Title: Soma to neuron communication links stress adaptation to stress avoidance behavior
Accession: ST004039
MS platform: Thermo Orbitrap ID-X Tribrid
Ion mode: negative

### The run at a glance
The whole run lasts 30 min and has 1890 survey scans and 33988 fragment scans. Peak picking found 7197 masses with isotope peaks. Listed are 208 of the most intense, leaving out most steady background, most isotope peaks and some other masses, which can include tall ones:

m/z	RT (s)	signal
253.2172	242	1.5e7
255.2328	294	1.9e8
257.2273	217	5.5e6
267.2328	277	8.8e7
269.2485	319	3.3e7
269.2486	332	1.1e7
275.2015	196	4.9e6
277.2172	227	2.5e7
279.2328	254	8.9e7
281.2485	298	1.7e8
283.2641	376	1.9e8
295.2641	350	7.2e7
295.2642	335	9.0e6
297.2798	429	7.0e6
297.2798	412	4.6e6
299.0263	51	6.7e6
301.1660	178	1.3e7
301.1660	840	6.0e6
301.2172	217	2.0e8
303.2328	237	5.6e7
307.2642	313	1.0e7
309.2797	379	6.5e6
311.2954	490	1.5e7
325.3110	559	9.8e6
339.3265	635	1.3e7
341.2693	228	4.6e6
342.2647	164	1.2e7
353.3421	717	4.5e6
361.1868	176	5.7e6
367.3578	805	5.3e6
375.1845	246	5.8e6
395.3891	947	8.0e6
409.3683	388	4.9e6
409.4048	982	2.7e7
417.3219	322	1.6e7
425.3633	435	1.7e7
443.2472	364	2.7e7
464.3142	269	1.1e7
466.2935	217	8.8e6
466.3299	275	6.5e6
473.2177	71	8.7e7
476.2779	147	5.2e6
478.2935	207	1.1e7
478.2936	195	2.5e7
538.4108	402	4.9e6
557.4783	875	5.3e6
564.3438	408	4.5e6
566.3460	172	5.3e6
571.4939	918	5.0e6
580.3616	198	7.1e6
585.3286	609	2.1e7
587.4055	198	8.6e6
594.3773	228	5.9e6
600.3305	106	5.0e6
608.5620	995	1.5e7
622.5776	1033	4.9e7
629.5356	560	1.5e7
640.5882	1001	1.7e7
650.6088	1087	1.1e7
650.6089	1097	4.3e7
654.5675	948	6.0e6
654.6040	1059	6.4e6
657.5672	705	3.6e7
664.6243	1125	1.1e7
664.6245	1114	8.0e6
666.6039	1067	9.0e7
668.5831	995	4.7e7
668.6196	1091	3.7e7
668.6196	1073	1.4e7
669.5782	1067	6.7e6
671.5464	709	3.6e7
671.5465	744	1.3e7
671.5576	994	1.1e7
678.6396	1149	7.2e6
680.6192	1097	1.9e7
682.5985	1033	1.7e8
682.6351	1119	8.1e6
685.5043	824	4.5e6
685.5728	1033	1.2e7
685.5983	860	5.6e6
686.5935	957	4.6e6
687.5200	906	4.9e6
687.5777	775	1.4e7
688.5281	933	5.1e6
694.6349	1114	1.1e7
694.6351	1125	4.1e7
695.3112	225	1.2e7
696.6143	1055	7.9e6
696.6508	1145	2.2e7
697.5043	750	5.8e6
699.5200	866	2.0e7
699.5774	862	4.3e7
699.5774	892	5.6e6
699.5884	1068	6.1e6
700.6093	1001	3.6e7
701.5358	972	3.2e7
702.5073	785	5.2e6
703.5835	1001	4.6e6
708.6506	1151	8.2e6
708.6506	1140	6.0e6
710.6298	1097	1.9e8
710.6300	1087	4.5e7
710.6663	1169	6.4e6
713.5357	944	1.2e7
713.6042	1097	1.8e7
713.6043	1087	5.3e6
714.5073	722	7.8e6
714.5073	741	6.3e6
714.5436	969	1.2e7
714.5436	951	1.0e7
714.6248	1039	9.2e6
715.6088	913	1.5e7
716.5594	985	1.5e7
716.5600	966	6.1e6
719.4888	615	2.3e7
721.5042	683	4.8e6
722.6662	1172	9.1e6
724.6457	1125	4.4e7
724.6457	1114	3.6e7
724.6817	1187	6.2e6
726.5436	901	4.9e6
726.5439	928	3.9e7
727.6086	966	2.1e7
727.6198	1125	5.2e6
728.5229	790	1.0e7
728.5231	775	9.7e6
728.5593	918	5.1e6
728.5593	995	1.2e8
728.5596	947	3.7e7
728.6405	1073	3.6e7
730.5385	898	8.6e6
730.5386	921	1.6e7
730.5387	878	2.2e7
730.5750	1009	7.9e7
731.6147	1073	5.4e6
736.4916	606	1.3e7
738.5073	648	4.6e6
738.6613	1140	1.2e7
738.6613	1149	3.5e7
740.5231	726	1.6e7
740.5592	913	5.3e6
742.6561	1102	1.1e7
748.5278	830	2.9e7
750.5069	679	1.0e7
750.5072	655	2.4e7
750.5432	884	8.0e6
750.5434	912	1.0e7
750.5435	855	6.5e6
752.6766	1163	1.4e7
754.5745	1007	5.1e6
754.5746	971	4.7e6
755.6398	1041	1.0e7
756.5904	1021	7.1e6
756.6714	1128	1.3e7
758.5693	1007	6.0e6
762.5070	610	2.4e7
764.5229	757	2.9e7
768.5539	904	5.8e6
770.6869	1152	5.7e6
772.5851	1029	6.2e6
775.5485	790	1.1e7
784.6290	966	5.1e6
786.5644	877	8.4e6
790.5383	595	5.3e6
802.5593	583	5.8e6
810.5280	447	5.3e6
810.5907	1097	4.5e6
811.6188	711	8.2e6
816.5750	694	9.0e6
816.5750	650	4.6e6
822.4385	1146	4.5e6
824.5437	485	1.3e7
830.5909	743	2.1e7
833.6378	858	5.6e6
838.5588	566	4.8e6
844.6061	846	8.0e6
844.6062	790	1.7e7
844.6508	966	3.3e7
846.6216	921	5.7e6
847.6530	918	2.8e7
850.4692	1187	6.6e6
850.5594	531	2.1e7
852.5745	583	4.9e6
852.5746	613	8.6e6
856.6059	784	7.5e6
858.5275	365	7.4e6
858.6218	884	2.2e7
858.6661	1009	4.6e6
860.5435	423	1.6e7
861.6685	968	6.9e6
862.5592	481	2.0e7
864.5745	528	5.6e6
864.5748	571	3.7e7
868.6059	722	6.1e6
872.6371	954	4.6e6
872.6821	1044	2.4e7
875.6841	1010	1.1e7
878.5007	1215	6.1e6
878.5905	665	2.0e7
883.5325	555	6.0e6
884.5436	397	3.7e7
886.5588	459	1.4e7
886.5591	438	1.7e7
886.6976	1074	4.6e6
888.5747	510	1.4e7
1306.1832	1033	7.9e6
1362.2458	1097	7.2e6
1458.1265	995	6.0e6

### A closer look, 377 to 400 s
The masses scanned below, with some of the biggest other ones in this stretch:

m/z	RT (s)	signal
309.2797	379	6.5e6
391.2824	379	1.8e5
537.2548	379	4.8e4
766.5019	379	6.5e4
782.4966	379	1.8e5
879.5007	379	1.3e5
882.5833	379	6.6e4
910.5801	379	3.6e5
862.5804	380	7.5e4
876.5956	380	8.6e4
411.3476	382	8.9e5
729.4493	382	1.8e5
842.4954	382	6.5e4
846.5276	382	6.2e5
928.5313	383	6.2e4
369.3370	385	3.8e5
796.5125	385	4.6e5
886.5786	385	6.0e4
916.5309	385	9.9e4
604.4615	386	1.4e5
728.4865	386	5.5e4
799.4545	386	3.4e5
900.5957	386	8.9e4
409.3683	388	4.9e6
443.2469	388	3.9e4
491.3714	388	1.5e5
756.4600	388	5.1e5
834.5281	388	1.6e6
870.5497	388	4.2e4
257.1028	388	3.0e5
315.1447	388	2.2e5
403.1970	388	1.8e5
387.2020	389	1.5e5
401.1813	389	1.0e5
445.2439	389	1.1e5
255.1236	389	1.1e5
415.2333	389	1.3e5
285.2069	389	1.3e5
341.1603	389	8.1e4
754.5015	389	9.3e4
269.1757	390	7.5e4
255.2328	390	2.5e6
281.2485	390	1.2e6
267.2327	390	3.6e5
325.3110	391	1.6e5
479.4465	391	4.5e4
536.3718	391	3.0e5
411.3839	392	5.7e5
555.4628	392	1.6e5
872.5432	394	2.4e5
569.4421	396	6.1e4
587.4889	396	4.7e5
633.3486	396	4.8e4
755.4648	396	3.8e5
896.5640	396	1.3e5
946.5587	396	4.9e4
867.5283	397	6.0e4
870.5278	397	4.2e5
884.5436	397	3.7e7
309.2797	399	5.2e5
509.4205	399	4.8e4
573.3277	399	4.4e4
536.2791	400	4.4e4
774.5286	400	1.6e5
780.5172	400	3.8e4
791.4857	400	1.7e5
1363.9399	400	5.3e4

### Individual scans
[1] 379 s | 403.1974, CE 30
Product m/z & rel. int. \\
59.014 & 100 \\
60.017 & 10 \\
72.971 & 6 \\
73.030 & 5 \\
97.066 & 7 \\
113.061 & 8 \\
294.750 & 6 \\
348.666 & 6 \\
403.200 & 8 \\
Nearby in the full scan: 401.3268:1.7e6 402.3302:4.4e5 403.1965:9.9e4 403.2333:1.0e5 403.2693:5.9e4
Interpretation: The ion is C19H31O9-. Confidence 0.99.
Fragment ions:
- 59.014 C2H3O2-
- 73.030 C3H5O2-
- 97.066 C6H9O-
- 113.061 C6H9O2-
- 403.200 C19H31O9- (precursor)

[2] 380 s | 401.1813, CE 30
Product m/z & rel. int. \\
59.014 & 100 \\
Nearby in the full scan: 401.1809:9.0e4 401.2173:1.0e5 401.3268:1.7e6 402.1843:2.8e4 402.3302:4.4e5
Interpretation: The ion is C19H29O9-. Confidence 0.96.
Fragment ions:
- 59.014 C2H3O2-

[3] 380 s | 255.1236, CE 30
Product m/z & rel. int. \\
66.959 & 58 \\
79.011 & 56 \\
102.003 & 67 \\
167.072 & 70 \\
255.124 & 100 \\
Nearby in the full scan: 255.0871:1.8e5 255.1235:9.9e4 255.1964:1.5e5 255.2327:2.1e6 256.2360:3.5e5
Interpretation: Tentative composition C13H19O5-. This scan alone may not settle the call. The spectrum may be mixed.

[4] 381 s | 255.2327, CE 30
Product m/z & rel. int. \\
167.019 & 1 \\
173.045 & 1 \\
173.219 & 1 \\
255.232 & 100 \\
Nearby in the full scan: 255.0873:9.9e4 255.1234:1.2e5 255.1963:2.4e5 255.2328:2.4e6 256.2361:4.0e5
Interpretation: Tentative composition C16H31O2-. Possibly formed in the source.

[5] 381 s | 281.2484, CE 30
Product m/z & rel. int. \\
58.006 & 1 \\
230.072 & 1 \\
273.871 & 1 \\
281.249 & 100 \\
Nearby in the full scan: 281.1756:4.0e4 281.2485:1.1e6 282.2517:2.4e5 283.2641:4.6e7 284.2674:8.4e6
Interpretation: Tentative composition C18H33O2-. This scan alone may not settle the call.

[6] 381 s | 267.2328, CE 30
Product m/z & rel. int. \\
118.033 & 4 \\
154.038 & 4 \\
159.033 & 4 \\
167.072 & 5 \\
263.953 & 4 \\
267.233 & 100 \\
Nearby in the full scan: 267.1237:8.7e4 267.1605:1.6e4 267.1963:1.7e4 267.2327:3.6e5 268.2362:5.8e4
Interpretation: The ion is C17H31O2-. This scan alone may not settle the call.

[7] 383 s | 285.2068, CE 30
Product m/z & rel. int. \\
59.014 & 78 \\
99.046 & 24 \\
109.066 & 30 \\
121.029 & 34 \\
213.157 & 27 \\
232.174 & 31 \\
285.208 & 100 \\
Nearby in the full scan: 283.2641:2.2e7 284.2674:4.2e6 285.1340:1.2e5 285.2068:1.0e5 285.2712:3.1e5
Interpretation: The ion is C16H29O4-. Confidence 0.95.
Fragment ions:
- 59.014 C2H3O2-
- 99.046 C5H7O2-
- 109.066 C7H9O-
- 121.029 C7H5O2-
- 285.208 C16H29O4- (precursor)

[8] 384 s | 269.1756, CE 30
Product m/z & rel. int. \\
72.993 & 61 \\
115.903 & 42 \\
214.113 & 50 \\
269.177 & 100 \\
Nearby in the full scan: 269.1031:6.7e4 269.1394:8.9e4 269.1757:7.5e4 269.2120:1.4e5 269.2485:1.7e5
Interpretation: The ion is C15H25O4-. The spectrum may be mixed.

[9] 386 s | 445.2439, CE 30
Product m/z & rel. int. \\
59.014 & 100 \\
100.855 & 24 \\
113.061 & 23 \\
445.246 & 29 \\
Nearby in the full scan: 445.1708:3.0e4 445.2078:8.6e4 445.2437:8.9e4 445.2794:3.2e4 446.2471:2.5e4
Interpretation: Tentative composition C22H37O9-. This scan alone may not settle the call. Confidence 0.74. The spectrum may be mixed.
Fragment ions:
- 59.014 C2H3O2-
- 113.061 C6H9O2-
- 445.246 C22H37O9- (precursor)

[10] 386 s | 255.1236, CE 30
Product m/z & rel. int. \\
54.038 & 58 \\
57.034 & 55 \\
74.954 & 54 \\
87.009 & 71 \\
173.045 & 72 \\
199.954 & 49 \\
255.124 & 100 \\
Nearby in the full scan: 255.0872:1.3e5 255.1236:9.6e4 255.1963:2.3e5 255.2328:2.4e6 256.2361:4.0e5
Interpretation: Tentative composition C13H19O5-. Confidence 0.78. The spectrum may be mixed.
Fragment ions:
- 57.034 C3H5O-
- 87.009 C3H3O3-
- 173.045 C7H9O5-
- 255.124 C13H19O5- (precursor)

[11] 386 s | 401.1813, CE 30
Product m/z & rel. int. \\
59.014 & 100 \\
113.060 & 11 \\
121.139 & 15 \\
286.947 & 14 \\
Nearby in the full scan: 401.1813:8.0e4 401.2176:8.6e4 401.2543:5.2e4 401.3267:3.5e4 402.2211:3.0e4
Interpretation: The ion is C19H29O9-. This scan alone may not settle the call. Confidence 0.93. The spectrum may be mixed.
Fragment ions:
- 59.014 C2H3O2-

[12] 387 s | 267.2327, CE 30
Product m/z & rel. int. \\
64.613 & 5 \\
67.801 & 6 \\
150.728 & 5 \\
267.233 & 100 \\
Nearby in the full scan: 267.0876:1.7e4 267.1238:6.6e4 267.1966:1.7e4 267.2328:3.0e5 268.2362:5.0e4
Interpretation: The ion is C17H31O2-. This scan alone may not settle the call.

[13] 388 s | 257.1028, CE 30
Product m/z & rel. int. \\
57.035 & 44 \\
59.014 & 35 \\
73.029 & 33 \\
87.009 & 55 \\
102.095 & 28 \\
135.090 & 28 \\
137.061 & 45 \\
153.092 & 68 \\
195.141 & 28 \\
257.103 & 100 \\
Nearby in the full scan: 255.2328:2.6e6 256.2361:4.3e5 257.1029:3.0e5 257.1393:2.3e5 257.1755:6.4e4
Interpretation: The ion is C12H17O6-. Confidence 0.99.
Fragment ions:
- 57.035 C3H5O-
- 59.014 C2H3O2-
- 73.029 C3H5O2-
- 87.009 C3H3O3-
- 137.061 C8H9O2-
- 153.092 C9H13O2-
- 257.103 C12H17O6- (precursor)

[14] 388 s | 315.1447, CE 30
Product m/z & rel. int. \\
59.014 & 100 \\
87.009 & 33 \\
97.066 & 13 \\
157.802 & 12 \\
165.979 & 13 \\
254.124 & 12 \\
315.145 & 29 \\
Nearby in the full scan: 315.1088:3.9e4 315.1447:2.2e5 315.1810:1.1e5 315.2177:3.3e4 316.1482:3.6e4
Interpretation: Tentative composition C15H23O7-. Confidence 0.79.
Fragment ions:
- 59.014 C2H3O2-
- 87.009 C3H3O3-
- 97.066 C6H9O-
- 315.145 C15H23O7- (precursor)

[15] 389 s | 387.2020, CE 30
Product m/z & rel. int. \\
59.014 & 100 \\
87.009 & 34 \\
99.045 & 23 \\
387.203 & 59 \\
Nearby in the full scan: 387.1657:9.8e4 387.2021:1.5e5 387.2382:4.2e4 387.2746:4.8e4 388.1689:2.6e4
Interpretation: The ion is C19H31O8-. Confidence 0.99.
Fragment ions:
- 59.014 C2H3O2-
- 87.009 C3H3O3-
- 99.045 C5H7O2-
- 387.203 C19H31O8- (precursor)

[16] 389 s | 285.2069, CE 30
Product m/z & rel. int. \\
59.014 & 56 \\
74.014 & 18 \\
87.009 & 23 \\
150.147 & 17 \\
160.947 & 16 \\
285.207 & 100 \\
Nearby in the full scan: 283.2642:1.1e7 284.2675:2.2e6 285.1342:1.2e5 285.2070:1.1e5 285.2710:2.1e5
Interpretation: The ion is C16H29O4-. Confidence 0.95.
Fragment ions:
- 59.014 C2H3O2-
- 87.009 C3H3O3-
- 285.207 C16H29O4- (precursor)

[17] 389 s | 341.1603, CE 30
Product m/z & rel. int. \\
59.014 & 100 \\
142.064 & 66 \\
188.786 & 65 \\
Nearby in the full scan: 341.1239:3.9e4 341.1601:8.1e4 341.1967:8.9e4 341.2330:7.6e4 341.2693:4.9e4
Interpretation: Tentative composition C17H25O7-. Confidence 0.81. The spectrum may be mixed.
Fragment ions:
- 59.014 C2H3O2-

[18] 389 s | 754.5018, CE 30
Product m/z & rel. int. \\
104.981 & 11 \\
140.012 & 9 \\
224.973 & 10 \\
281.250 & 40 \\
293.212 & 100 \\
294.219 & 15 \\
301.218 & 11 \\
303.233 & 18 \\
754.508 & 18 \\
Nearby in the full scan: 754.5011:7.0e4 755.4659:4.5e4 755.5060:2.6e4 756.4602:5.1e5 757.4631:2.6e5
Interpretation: Ion C41H73NO9P-, likely [M-H]- of C41H74NO9P; structure open. Confidence 0.84. Class: Glycerophospholipids.
Fragment ions:
- 140.012 C2H7NO4P-
- 293.212 C18H29O3-
- 303.233 C20H31O2-
- 754.508 C41H73NO9P- (precursor)

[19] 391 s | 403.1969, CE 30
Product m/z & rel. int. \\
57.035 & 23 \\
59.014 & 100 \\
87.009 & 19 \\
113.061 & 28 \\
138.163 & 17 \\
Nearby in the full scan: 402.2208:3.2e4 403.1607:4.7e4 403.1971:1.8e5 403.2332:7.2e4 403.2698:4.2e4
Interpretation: The ion is C19H31O9-. Confidence 0.96.
Fragment ions:
- 57.035 C3H5O-
- 59.014 C2H3O2-
- 87.009 C3H3O3-
- 113.061 C6H9O2-

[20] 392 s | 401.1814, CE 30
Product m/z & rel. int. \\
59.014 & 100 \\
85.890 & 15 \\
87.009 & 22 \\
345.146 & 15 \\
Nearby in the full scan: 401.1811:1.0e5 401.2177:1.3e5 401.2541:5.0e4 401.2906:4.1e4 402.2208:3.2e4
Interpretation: Tentative composition C19H29O9-. Confidence 0.85. The spectrum may be mixed.
Fragment ions:
- 59.014 C2H3O2-
- 87.009 C3H3O3-

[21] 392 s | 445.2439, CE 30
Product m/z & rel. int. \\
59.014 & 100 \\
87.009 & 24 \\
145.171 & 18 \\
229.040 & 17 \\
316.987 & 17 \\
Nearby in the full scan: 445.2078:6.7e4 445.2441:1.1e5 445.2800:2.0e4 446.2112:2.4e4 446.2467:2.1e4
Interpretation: Tentative composition C22H37O9-. This scan alone may not settle the call. Confidence 0.89.
Fragment ions:
- 59.014 C2H3O2-
- 87.009 C3H3O3-

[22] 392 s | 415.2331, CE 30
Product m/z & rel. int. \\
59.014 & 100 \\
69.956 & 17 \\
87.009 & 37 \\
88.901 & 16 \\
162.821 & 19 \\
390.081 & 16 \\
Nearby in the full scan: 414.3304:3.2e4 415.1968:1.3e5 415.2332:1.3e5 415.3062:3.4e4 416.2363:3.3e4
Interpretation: Tentative composition C21H35O8-. Confidence 0.65. The spectrum may be mixed.
Fragment ions:
- 59.014 C2H3O2-
- 87.009 C3H3O3-

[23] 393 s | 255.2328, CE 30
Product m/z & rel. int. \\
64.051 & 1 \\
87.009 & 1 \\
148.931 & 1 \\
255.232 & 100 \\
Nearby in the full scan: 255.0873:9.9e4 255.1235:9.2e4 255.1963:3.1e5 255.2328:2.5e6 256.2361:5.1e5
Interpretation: Tentative composition C16H31O2-. This scan alone may not settle the call.

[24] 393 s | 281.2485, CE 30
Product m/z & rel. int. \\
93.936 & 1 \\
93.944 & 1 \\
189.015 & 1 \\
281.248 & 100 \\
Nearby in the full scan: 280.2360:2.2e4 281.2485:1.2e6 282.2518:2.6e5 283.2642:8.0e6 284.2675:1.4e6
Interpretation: Tentative composition C18H33O2-. This scan alone may not settle the call.

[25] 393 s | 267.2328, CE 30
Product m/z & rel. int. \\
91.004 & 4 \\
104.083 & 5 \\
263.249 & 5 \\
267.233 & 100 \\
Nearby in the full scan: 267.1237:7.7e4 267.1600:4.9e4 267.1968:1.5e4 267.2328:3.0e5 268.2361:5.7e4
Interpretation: The ion is C17H31O2-. This scan alone may not settle the call.

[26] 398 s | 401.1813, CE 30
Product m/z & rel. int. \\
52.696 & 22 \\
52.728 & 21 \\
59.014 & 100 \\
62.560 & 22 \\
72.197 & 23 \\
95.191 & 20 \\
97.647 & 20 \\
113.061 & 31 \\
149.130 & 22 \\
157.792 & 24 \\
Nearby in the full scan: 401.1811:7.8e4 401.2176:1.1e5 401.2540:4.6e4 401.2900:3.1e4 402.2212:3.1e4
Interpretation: Tentative composition C19H29O9-. Some main peaks are unassigned, so the spectrum may be mixed. The spectrum may be mixed.

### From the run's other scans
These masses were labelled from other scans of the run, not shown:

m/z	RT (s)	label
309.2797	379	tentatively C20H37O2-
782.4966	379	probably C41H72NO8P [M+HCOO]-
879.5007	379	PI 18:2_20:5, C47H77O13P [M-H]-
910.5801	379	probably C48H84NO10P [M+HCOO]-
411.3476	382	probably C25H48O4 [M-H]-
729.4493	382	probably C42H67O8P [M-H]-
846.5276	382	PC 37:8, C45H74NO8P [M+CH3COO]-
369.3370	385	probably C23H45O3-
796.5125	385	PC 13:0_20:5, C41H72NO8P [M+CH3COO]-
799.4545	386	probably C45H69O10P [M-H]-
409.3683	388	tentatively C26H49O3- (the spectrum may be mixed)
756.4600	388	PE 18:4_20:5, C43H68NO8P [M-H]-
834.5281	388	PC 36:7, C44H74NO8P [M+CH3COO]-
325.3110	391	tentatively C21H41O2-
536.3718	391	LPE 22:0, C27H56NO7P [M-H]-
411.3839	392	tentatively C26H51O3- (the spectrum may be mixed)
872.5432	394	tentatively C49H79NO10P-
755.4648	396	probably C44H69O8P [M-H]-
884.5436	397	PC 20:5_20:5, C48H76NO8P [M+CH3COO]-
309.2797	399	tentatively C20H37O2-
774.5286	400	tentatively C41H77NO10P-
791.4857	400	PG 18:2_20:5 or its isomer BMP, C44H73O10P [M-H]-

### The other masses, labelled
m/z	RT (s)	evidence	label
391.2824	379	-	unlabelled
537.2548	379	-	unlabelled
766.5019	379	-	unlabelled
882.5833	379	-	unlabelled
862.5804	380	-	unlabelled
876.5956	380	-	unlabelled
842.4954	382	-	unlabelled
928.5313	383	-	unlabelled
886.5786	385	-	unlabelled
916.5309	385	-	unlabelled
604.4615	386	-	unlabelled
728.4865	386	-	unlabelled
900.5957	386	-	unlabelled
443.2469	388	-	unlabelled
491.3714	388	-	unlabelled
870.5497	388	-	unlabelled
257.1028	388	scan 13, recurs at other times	C12H17O6- (perhaps background, or a peak's tail)
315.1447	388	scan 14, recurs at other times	tentatively C15H23O7- (perhaps background, or a peak's tail)
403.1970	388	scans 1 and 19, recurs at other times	C19H31O9- (perhaps background, or a peak's tail)
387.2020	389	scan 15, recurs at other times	C19H31O8- (perhaps background, or a peak's tail)
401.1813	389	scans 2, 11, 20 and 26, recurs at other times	C19H29O9- (perhaps background, or a peak's tail)
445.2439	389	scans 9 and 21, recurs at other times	tentatively C22H37O9- (the spectrum may be mixed) (perhaps background, or a peak's tail)
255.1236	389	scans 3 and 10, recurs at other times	tentatively C13H19O5- (the spectrum may be mixed) (perhaps background, or a peak's tail)
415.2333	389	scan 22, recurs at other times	tentatively C21H35O8- (the spectrum may be mixed) (perhaps background, or a peak's tail)
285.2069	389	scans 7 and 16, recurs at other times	C16H29O4- (perhaps background, or a peak's tail)
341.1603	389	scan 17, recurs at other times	tentatively C17H25O7- (the spectrum may be mixed) (perhaps background, or a peak's tail)
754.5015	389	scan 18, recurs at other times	probably C41H74NO9P [M-H]- (perhaps background, or a peak's tail)
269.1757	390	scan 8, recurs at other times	probably C15H25O4- (the spectrum may be mixed) (perhaps background, or a peak's tail)
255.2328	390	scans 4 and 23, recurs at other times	tentatively C16H31O2- (perhaps background, or a peak's tail)
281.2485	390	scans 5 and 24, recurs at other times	tentatively C18H33O2- (perhaps background, or a peak's tail)
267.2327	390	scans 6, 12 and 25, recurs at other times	probably C17H31O2- (perhaps background, or a peak's tail)
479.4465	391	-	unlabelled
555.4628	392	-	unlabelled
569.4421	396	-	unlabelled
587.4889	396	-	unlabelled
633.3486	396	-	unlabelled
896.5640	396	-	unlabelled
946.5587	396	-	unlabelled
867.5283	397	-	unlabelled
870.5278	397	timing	probably [M+HCOO]- of the molecule that gives 884.5436 (PC 20:5_20:5)
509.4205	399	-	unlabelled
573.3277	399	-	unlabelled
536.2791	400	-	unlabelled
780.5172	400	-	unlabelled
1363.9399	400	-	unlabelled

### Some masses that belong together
- At 397 s, 2 masses probably come from one molecule, PC 20:5_20:5 (C48H76NO8P): 884.5436 [M+CH3COO]- and 870.5278 [M+HCOO]-.